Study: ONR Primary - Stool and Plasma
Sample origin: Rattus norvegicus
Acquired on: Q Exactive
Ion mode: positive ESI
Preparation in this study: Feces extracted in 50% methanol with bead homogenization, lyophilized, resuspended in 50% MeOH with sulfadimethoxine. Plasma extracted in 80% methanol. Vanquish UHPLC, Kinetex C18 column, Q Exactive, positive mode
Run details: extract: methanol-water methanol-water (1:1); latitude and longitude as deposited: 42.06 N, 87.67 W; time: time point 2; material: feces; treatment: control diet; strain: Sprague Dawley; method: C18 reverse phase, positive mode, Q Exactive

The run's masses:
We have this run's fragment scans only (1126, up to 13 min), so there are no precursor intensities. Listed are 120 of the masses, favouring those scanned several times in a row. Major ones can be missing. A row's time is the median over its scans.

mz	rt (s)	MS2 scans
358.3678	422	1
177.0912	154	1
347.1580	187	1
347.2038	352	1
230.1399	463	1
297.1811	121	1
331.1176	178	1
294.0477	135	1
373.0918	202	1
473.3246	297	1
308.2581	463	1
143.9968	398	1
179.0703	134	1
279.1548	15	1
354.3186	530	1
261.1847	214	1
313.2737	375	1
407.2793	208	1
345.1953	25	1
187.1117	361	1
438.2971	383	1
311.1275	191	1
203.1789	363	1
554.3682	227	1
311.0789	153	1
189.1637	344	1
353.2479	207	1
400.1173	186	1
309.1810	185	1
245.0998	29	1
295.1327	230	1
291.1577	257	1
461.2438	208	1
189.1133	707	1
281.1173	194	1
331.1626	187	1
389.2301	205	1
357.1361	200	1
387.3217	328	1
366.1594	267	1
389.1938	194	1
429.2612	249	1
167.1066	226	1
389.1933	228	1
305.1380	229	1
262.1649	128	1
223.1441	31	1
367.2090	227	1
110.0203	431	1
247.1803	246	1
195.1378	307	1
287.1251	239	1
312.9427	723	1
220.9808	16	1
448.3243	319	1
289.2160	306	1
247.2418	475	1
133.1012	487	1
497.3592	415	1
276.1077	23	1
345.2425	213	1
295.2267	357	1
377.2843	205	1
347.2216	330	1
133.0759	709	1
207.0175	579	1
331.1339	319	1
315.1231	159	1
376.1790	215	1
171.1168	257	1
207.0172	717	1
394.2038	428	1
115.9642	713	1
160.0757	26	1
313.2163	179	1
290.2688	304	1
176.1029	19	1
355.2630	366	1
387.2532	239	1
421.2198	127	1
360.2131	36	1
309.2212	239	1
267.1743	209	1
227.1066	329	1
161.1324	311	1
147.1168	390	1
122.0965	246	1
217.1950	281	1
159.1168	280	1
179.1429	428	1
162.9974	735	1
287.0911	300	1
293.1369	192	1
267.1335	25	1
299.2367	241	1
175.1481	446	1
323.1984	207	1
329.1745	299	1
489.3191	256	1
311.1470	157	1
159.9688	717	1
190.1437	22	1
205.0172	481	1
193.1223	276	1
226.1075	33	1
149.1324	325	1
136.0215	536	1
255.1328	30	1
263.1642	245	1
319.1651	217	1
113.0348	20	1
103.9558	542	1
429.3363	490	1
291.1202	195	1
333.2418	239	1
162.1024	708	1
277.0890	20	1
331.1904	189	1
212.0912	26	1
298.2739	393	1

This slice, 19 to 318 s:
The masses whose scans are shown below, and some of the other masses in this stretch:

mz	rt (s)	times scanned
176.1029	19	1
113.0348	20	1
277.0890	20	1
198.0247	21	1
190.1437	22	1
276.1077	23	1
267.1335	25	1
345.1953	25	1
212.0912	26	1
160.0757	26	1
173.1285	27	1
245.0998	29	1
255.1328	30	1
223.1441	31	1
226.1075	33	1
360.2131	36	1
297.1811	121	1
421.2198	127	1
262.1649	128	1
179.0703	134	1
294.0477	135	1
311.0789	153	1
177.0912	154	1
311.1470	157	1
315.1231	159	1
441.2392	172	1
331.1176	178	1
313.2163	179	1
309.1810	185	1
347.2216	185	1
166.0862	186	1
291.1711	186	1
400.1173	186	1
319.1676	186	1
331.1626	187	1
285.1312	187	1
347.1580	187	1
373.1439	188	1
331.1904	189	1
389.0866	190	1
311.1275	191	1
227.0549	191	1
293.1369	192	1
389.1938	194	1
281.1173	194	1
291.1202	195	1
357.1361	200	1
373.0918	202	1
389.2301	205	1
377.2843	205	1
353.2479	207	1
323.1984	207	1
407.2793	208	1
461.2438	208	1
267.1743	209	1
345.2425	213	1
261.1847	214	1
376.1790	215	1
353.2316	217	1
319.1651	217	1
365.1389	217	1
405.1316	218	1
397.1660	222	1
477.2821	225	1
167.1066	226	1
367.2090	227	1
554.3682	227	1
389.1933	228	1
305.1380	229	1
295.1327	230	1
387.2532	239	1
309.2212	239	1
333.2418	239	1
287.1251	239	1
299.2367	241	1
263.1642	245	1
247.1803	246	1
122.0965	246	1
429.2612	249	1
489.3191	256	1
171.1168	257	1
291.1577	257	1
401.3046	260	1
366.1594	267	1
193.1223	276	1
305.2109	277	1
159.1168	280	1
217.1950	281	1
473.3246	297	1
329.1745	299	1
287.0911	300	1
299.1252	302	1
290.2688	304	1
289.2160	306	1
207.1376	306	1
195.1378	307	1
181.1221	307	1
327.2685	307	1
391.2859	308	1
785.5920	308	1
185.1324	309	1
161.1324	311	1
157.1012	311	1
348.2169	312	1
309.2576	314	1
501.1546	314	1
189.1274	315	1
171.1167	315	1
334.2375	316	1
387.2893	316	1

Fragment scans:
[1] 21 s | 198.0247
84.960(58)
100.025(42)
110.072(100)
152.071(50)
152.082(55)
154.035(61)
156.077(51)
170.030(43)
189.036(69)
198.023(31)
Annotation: Mass differences fit CO to 170.030, CO2 to 154.035.

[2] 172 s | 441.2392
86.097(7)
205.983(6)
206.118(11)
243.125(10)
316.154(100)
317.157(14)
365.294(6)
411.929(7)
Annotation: Low-mass fragments fit 86.097 C5H12N+. Candidate ion formulas, none certain: C25H33N2O5+ 0.11.

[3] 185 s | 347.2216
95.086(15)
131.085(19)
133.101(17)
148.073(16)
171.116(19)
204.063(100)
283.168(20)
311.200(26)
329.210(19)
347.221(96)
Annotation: Ion C21H31O4+, likely [M+H]+ of C21H30O4; structure open.
Peak assignments:
  m/z 347.221 C21H31O4+ precursor
  m/z 171.116 C13H15+
  m/z 133.101 C10H13+
  m/z 131.085 C10H11+
  m/z 95.086 C7H11+
Structure candidates for C21H30O4 [M+H]+, most likely first:
  CC12CCC(O)CC1=CCC1C2C(=O)CC2(C)C(C(=O)CO)CCC12: 0.09
  CC12CCC(O)CC1=CCC1C2CCC2(C)C3C4COC12OC3CO4: 0.06
  none of these: 0.85

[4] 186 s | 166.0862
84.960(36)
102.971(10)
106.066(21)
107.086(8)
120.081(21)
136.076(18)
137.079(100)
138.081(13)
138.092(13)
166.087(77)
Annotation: The ion is C9H12NO2+.

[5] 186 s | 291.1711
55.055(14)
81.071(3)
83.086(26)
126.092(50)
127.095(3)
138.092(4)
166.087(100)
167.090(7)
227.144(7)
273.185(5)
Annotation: Tentative composition C19H24NaO+. This ion alone may not settle the call. Much of the strong signal is not assigned to this ion.

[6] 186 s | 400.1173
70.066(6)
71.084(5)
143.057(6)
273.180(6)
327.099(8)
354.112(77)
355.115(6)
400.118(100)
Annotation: Tentative composition C24H18NO5+. A better scan would help confirm this.
Peak assignments:
  m/z 400.118 C24H18NO5+ precursor
  m/z 354.112 C23H16NO3+ (loss of CH2O2)
  m/z 70.066 C4H8N+
Structure candidates for C24H17NO5 [M+H]+, most likely first:
  COc1ccc2cc(-c3oc4c(c3CC(=O)O)c(=O)[nH]c3ccccc34)ccc2c1: 0.16
  none of these: 0.84

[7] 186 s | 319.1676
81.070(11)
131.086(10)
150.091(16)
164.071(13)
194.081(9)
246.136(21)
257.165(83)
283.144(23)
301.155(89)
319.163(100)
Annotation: Low-mass fragments fit 131.086 C10H11+, 81.070 C6H9+.

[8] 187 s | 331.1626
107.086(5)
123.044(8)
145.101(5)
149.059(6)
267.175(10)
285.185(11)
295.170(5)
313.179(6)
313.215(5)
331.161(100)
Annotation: Low-mass fragments fit 145.101 C11H13+, 123.044 C7H7O2+, 107.086 C8H11+.

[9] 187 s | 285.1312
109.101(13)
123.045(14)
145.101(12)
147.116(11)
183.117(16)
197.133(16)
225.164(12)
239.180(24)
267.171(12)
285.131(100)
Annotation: Low-mass fragments fit 145.101 C11H13+, 109.101 C8H13+.

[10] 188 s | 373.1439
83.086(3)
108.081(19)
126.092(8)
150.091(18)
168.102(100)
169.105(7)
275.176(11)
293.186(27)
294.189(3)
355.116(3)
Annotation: Low-mass fragments fit 150.091 C9H12NO+, 126.092 C7H12NO+, 108.081 C7H10N+.

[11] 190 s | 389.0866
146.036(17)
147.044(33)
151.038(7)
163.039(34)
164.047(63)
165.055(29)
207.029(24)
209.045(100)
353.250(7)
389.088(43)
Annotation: The ion is C19H17O9+. Class: Coumarinolignans.
Peak assignments:
  m/z 389.088 C19H17O9+ precursor
  m/z 209.045 C10H9O5+
  m/z 207.029 C10H7O5+
  m/z 165.055 C9H9O3+
  m/z 164.047 C9H8O3+•
  m/z 163.039 C9H7O3+
  m/z 151.038 C8H7O3+
  m/z 147.044 C9H7O2+
  m/z 146.036 C9H6O2+•

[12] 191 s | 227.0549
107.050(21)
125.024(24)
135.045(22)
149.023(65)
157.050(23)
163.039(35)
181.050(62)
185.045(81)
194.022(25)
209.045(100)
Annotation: Level 4: C10H10O6 | [M+H]+.
Peak assignments:
  m/z 209.045 C10H9O5+ (loss of H2O)
  m/z 194.022 C9H6O5+•
  m/z 185.045 C8H9O5+ (loss of C2H2O)
  m/z 181.050 C9H9O4+ (loss of CH2O2)
  m/z 163.039 C9H7O3+ (loss of CH2O2 + H2O)
  m/z 157.050 C7H9O4+ (loss of C3H2O2)
  m/z 149.023 C8H5O3+ (loss of C2H6O3)
  m/z 135.045 C8H7O2+ (loss of C2H4O4)
  m/z 125.024 C6H5O3+
  m/z 107.050 C7H7O+

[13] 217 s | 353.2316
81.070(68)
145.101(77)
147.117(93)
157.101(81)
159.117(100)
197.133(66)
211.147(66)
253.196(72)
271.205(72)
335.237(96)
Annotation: The ion is C20H33O5+. This ion alone may not settle the call.
Peak assignments:
  m/z 253.196 C19H25+
  m/z 159.117 C12H15+
  m/z 157.101 C12H13+
  m/z 147.117 C11H15+
  m/z 145.101 C11H13+
  m/z 81.070 C6H9+

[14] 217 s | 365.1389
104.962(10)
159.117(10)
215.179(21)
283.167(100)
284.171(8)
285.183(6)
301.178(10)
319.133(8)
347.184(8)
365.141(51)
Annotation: Ion C17H26NaO5S+, likely [M+Na]+ of C17H26O5S; structure open.
Peak assignments:
  m/z 365.141 C17H26NaO5S+ precursor
  m/z 301.178 C17H26NaO3+ (loss of O2S)
  m/z 285.183 C17H26NaO2+ (loss of SO3)
  m/z 283.167 C17H24NaO2+ (loss of H2O3S)
  m/z 215.179 C16H23+
  m/z 159.117 C12H15+
  m/z 104.962 H2NaO3S+

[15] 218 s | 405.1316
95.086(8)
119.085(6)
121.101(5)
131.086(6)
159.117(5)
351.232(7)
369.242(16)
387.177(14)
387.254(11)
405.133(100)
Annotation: Low-mass fragments fit 131.086 C10H11+, 121.101 C9H13+, 119.085 C9H11+, 95.086 C7H11+.

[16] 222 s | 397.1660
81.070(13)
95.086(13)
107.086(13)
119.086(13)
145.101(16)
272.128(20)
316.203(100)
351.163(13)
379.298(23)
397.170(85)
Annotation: Low-mass fragments fit 145.101 C11H13+, 119.086 C9H11+, 107.086 C8H11+, 95.086 C7H11+, 81.070 C6H9+.

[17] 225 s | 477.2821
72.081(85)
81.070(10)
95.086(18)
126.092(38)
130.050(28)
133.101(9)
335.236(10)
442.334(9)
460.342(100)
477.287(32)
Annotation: Low-mass fragments fit 133.101 C10H13+, 130.050 C5H8NO3+, 126.092 C7H12NO+, 95.086 C7H11+, 81.070 C6H9+, 72.081 C4H10N+.

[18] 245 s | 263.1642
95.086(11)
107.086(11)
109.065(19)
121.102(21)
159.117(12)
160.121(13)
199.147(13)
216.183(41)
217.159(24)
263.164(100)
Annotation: Ion C16H23O3+, likely [M+H]+ of C16H22O3; structure open.
Peak assignments:
  m/z 263.164 C16H23O3+ precursor
  m/z 217.159 C15H21O+ (loss of CH2O2)
  m/z 159.117 C12H15+
  m/z 121.102 C9H13+
  m/z 109.065 C7H9O+
  m/z 107.086 C8H11+
  m/z 95.086 C7H11+

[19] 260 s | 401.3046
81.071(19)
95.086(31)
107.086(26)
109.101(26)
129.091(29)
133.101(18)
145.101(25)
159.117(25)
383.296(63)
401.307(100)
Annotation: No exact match. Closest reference: Muricholic acid, CC(CCC(=O)O)C1CCC2C3C(O)C(O)C4CC(O)CCC4(C)C3CCC12C ([M+H-2H2O]+ 373.2737), shifted by +28.0313 (+C2H4). (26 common, 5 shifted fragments) Ion formula C26H41O3+. The scaffold is a hypothesis.
Peak assignments:
  m/z 401.307 C26H41O3+ precursor
  m/z 383.296 C26H39O2+ (loss of H2O)
  m/z 159.117 C12H15+
  m/z 145.101 C11H13+
  m/z 133.101 C10H13+
  m/z 129.091 C7H13O2+
  m/z 109.101 C8H13+
  m/z 107.086 C8H11+
  m/z 95.086 C7H11+
  m/z 81.071 C6H9+

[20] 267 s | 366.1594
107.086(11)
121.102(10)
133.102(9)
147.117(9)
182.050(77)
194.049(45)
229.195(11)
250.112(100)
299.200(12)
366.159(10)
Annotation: Ion C16H24N5O3S+, likely [M+H]+ of C16H23N5O3S; structure open. Class: Purine nucleosides.
Peak assignments:
  m/z 366.159 C16H24N5O3S+ precursor
  m/z 250.112 C11H16N5S+
  m/z 194.049 C7H8N5S+
  m/z 182.050 C6H8N5S+
  m/z 147.117 C11H15+
  m/z 133.102 C10H13+
  m/z 121.102 C9H13+
  m/z 107.086 C8H11+
Structure candidates for C16H23N5O3S [M+H]+, most likely first:
  CSc1nc(NCC=C(C)C)c2ncn(C3CC(O)C(CO)O3)c2n1 (in silico): 0.19
  none of these: 0.81

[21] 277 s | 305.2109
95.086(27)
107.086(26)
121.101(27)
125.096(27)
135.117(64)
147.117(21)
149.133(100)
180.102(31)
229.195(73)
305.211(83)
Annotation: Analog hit: FA 18:3;O | [M+H-H2O]+ | delta +27.9949 | +CO. 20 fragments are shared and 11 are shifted. That gives C19H29O3+. The link is tentative.
Peak assignments:
  m/z 305.211 C19H29O3+ precursor
  m/z 149.133 C11H17+
  m/z 147.117 C11H15+
  m/z 135.117 C10H15+
  m/z 125.096 C8H13O+
  m/z 121.101 C9H13+
  m/z 107.086 C8H11+
  m/z 95.086 C7H11+

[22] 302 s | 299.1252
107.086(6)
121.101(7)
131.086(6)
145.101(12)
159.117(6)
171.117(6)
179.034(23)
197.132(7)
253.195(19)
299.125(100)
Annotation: The ion is C16H20NaO4+. This ion alone may not settle the call.
Peak assignments:
  m/z 299.125 C16H20NaO4+ precursor
  m/z 197.132 C15H17+
  m/z 179.034 C9H7O4+
  m/z 171.117 C13H15+
  m/z 159.117 C12H15+
  m/z 145.101 C11H13+
  m/z 131.086 C10H11+
  m/z 121.101 C9H13+
  m/z 107.086 C8H11+

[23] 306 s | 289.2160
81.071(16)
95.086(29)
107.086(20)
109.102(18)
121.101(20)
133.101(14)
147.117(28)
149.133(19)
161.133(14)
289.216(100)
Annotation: The ion is C19H29O2+.
Peak assignments:
  m/z 289.216 C19H29O2+ precursor
  m/z 161.133 C12H17+
  m/z 149.133 C11H17+
  m/z 147.117 C11H15+
  m/z 133.101 C10H13+
  m/z 121.101 C9H13+
  m/z 109.102 C8H13+
  m/z 107.086 C8H11+
  m/z 95.086 C7H11+
  m/z 81.071 C6H9+

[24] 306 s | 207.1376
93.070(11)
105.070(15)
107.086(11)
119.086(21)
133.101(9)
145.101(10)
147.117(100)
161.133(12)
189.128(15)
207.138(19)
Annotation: The ion is C13H19O2+.
Peak assignments:
  m/z 207.138 C13H19O2+ precursor
  m/z 189.128 C13H17O+ (loss of H2O)
  m/z 161.133 C12H17+ (loss of CH2O2)
  m/z 147.117 C11H15+ (loss of C2H4O2)
  m/z 145.101 C11H13+ (loss of C2H6O2)
  m/z 133.101 C10H13+ (loss of C3H6O2)
  m/z 119.086 C9H11+ (loss of C4H8O2)
  m/z 107.086 C8H11+
  m/z 105.070 C8H9+
  m/z 93.070 C7H9+

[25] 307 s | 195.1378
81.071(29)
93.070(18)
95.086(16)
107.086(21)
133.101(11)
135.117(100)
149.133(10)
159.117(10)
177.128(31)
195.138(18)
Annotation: The ion is C12H19O2+. Class: Lactones.
Peak assignments:
  m/z 195.138 C12H19O2+ precursor
  m/z 177.128 C12H17O+ (loss of H2O)
  m/z 159.117 C12H15+ (loss of 2 H2O)
  m/z 149.133 C11H17+ (loss of CH2O2)
  m/z 135.117 C10H15+ (loss of C2H4O2)
  m/z 133.101 C10H13+ (loss of C2H6O2)
  m/z 107.086 C8H11+ (loss of C4H8O2)
  m/z 95.086 C7H11+
  m/z 93.070 C7H9+
  m/z 81.071 C6H9+

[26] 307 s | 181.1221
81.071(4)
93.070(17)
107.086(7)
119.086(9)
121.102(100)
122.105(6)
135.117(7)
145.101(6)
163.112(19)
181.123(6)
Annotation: Ion C11H17O2+, likely [M+H]+ of C11H16O2; structure open.
Peak assignments:
  m/z 181.123 C11H17O2+ precursor
  m/z 163.112 C11H15O+ (loss of H2O)
  m/z 145.101 C11H13+ (loss of 2 H2O)
  m/z 135.117 C10H15+ (loss of CH2O2)
  m/z 121.102 C9H13+ (loss of C2H4O2)
  m/z 119.086 C9H11+ (loss of C2H6O2)
  m/z 107.086 C8H11+ (loss of C3H6O2)
  m/z 93.070 C7H9+ (loss of C4H8O2)

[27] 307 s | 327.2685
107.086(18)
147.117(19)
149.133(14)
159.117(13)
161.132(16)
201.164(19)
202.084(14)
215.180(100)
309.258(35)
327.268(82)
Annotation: The ion is C23H35O+. Class: Steroids and steroid derivatives.
Peak assignments:
  m/z 327.268 C23H35O+ precursor
  m/z 309.258 C23H33+ (loss of H2O)
  m/z 215.180 C16H23+
  m/z 201.164 C15H21+
  m/z 161.132 C12H17+
  m/z 159.117 C12H15+
  m/z 149.133 C11H17+
  m/z 147.117 C11H15+
  m/z 107.086 C8H11+

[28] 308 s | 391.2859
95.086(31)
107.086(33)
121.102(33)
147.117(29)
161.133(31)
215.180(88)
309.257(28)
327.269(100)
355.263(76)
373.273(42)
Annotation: [M+H]+, C24H38O4, C1CC(C(C)CCC(=O)O)C2(C)C(=O)CC3C(CCC4CC(O)CCC43C)C12, 12-Ketolithocholic acid [level 2]. Class: Lipids and lipid-like molecules / Steroids and steroid derivatives.
Peak assignments:
  m/z 373.273 C24H37O3+ (loss of H2O)
  m/z 355.263 C24H35O2+ (loss of 2 H2O)
  m/z 327.269 C23H35O+ (loss of CH2O2 + H2O)
  m/z 215.180 C16H23+
  m/z 161.133 C12H17+
  m/z 147.117 C11H15+
  m/z 121.102 C9H13+
  m/z 107.086 C8H11+
  m/z 95.086 C7H11+

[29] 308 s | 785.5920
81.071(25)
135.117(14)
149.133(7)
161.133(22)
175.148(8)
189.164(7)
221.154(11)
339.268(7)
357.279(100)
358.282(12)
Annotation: The ion is C48H81O8+. Class: Steroids and steroid derivatives.
Peak assignments:
  m/z 357.279 C24H37O2+
  m/z 339.268 C24H35O+
  m/z 221.154 C14H21O2+
  m/z 189.164 C14H21+
  m/z 175.148 C13H19+
  m/z 161.133 C12H17+
  m/z 149.133 C11H17+
  m/z 135.117 C10H15+
  m/z 81.071 C6H9+

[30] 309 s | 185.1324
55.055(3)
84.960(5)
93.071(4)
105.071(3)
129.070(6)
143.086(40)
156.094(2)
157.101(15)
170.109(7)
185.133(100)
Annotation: The ion is C14H17+.
Peak assignments:
  m/z 185.133 C14H17+ precursor
  m/z 170.109 C13H14+•
  m/z 157.101 C12H13+ (loss of C2H4)
  m/z 143.086 C11H11+ (loss of C3H6)
  m/z 129.070 C10H9+ (loss of C4H8)
  m/z 105.071 C8H9+ (loss of C6H8)
  m/z 93.071 C7H9+ (loss of C7H8)
  m/z 55.055 C4H7+

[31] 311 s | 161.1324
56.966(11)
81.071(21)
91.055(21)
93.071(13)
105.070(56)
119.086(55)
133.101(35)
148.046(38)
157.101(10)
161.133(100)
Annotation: The ion is C12H17+.
Peak assignments:
  m/z 161.133 C12H17+ precursor
  m/z 133.101 C10H13+ (loss of C2H4)
  m/z 119.086 C9H11+ (loss of C3H6)
  m/z 105.070 C8H9+ (loss of C4H8)
  m/z 93.071 C7H9+ (loss of C5H8)
  m/z 91.055 C7H7+ (loss of C5H10)
  m/z 81.071 C6H9+ (loss of C6H8)

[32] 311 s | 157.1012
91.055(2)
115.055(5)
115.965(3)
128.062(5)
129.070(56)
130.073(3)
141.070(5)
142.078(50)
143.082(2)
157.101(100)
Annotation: The ion is C12H13+.
Peak assignments:
  m/z 157.101 C12H13+ precursor
  m/z 142.078 C11H10+•
  m/z 141.070 C11H9+ (loss of CH4)
  m/z 129.070 C10H9+ (loss of C2H4)
  m/z 115.055 C9H7+ (loss of C3H6)
  m/z 91.055 C7H7+ (loss of C5H6)

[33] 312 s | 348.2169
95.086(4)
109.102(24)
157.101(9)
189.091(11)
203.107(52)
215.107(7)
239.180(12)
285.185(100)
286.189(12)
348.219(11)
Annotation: Ion C20H30NO4+, likely [M+NH4]+ of C20H26O4; structure open. Class: Prenol lipids.
Peak assignments:
  m/z 348.219 C20H30NO4+ precursor
  m/z 285.185 C19H25O2+ (loss of CH5NO2)
  m/z 239.180 C18H23+
  m/z 215.107 C14H15O2+
  m/z 203.107 C13H15O2+
  m/z 189.091 C12H13O2+
  m/z 157.101 C12H13+
  m/z 109.102 C8H13+
  m/z 95.086 C7H11+
Structure candidates for C20H26O4 [M+NH4]+, most likely first:
  CC(C(=O)O)c1ccc2c(c1)CCC1C(C)(C(=O)O)CCCC21C: 0.36
  none of these: 0.64

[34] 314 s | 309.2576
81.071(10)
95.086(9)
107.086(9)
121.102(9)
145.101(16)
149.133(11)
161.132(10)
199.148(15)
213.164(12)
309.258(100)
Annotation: The ion is C23H33+. This ion alone may not settle the call.
Peak assignments:
  m/z 309.258 C23H33+ precursor
  m/z 213.164 C16H21+ (loss of C7H12)
  m/z 199.148 C15H19+
  m/z 161.132 C12H17+
  m/z 149.133 C11H17+
  m/z 145.101 C11H13+
  m/z 121.102 C9H13+
  m/z 107.086 C8H11+
  m/z 95.086 C7H11+
  m/z 81.071 C6H9+

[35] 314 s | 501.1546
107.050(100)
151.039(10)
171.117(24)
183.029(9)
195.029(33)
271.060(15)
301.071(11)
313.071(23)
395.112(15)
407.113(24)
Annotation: Ion C29H25O8+, likely [M+H]+ of C29H24O8; structure open. Class: Diarylheptanoids.
Peak assignments:
  m/z 407.113 C23H19O7+ (loss of C6H6O)
  m/z 395.112 C22H19O7+
  m/z 313.071 C17H13O6+
  m/z 301.071 C16H13O6+
  m/z 195.029 C9H7O5+
  m/z 183.029 C8H7O5+
  m/z 171.117 C13H15+
  m/z 151.039 C8H7O3+
  m/z 107.050 C7H7O+
Structure candidates for C29H24O8 [M+H]+, most likely first:
  gericudranin D, O=C1c2c(O)c(Cc3ccc(O)cc3)c(O)c(Cc3ccc(O)cc3)c2OC(c2ccc(O)cc2)C1O: 0.13
  none of these: 0.87

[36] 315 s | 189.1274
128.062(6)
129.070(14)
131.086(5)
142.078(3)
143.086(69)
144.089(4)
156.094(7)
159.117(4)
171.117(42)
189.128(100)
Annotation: The ion is C13H17O+.
Peak assignments:
  m/z 189.128 C13H17O+ precursor
  m/z 171.117 C13H15+ (loss of H2O)
  m/z 159.117 C12H15+ (loss of CH2O)
  m/z 156.094 C12H12+•
  m/z 143.086 C11H11+ (loss of C2H6O)
  m/z 131.086 C10H11+ (loss of C3H6O)
  m/z 129.070 C10H9+ (loss of C3H8O)

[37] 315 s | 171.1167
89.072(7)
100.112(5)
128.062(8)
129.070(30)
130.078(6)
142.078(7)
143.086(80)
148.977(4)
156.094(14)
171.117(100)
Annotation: The ion is C13H15+.
Peak assignments:
  m/z 171.117 C13H15+ precursor
  m/z 156.094 C12H12+•
  m/z 143.086 C11H11+ (loss of C2H4)
  m/z 129.070 C10H9+ (loss of C3H6)
  m/z 128.062 C10H8+•

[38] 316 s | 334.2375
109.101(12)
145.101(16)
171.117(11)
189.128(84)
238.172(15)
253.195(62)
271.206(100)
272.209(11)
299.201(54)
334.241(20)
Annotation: Ion C20H32NO3+, likely [M+NH4]+ of C20H28O3; structure open.
Peak assignments:
  m/z 334.241 C20H32NO3+ precursor
  m/z 299.201 C20H27O2+ (loss of H2O + NH3)
  m/z 271.206 C19H27O+ (loss of CH5NO2)
  m/z 253.195 C19H25+
  m/z 238.172 C18H22+•
  m/z 189.128 C13H17O+
  m/z 171.117 C13H15+
  m/z 145.101 C11H13+
  m/z 109.101 C8H13+
Structure candidates for C20H28O3 [M+NH4]+, most likely first:
  CC(C)(O)c1ccc2c(c1)CCC1C(C)(C(=O)O)CCCC21C: 0.18
  Majusanic acid E, CC(CO)c1ccc2c(c1)CCC1C(C)(C(=O)O)CCCC21C: 0.06
  none of these: 0.76

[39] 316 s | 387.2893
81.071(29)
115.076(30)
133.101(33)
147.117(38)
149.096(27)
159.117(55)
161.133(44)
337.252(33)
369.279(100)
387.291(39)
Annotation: The ion is C25H39O3+. Class: Steroids and steroid derivatives.
Peak assignments:
  m/z 387.291 C25H39O3+ precursor
  m/z 369.279 C25H37O2+ (loss of H2O)
  m/z 337.252 C24H33O+
  m/z 161.133 C12H17+
  m/z 159.117 C12H15+
  m/z 149.096 C10H13O+
  m/z 147.117 C11H15+
  m/z 133.101 C10H13+
  m/z 115.076 C6H11O2+
  m/z 81.071 C6H9+

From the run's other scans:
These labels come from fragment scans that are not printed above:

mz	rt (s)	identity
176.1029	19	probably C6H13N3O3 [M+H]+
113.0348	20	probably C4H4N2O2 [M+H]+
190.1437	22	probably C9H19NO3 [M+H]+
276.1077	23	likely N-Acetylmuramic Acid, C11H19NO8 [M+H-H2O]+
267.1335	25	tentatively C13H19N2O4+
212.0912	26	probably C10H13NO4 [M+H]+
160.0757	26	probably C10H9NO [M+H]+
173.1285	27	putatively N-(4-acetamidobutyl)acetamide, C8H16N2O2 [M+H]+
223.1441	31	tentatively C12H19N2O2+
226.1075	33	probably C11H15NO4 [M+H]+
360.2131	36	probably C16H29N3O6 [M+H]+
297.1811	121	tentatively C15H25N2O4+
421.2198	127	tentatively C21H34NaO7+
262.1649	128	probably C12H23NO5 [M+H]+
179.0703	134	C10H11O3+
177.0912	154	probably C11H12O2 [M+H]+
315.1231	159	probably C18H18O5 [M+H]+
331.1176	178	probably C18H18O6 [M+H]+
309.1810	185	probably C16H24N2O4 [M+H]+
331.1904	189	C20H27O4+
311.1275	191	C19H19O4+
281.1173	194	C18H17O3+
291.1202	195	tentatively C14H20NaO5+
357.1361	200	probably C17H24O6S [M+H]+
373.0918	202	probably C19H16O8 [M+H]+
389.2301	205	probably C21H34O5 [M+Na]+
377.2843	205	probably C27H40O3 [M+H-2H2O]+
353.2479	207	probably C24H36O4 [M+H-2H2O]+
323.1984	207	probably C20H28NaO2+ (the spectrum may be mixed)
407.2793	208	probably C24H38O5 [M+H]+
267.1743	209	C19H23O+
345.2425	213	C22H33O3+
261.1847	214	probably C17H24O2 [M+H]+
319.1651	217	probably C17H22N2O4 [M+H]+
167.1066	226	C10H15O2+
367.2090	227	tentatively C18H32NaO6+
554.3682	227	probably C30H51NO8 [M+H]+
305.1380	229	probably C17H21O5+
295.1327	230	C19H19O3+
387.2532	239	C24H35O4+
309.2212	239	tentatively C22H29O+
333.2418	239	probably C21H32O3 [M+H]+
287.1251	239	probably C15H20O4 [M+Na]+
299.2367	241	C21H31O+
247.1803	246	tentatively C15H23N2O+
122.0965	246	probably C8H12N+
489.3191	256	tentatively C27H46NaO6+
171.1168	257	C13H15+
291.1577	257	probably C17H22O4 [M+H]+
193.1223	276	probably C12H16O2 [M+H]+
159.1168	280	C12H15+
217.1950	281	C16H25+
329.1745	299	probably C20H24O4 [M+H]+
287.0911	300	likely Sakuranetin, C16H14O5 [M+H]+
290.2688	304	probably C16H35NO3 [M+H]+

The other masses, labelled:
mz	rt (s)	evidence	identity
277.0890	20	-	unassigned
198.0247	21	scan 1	unassigned
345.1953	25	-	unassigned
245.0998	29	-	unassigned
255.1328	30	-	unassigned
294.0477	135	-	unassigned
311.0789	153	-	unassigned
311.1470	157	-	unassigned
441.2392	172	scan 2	unassigned
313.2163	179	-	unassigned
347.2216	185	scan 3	probably C21H30O4 [M+H]+
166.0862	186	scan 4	probably C9H12NO2+
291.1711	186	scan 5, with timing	tentatively C19H24NaO+ (the spectrum may be mixed), though it may just be [M+H-H2O]+ of the molecule that gives 309.1810 (C16H24N2O4)
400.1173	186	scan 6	tentatively C24H18NO5+
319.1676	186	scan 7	unassigned
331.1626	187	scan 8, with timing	probably [M+Na]+ of the molecule that gives 309.1810 (C16H24N2O4)
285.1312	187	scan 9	unassigned
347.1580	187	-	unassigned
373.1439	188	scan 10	unassigned
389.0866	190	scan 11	C19H17O9+
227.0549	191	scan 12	probably C10H10O6 [M+H]+
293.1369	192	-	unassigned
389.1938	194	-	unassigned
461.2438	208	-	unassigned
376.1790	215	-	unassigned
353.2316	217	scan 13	probably C20H33O5+
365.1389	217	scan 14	probably C17H26O5S [M+Na]+
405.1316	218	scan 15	unassigned
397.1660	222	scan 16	unassigned
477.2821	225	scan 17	unassigned
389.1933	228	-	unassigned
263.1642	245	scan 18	probably C16H22O3 [M+H]+
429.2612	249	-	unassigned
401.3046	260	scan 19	C26H41O3+
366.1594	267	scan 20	probably C16H23N5O3S [M+H]+
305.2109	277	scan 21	C19H29O3+
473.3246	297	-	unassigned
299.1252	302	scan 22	probably C16H20NaO4+
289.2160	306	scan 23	C19H29O2+
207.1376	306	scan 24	C13H19O2+
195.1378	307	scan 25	C12H19O2+
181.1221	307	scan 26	probably C11H16O2 [M+H]+
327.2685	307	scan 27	C23H35O+
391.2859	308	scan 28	putatively 12-Ketolithocholic acid, C24H38O4 [M+H]+
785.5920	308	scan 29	C48H81O8+
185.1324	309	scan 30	C14H17+
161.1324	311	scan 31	C12H17+
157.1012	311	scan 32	C12H13+
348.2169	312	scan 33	probably C20H26O4 [M+NH4]+
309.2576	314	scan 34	probably C23H33+
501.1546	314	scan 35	probably C29H24O8 [M+H]+
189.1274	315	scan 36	C13H17O+
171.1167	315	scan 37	C13H15+
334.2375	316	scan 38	probably C20H28O3 [M+NH4]+
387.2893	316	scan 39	C25H39O3+

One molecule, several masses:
- At 185 s, 2 masses probably come from one molecule, C16H24N2O4: 309.1810 [M+H]+ and 331.1626 [M+Na]+.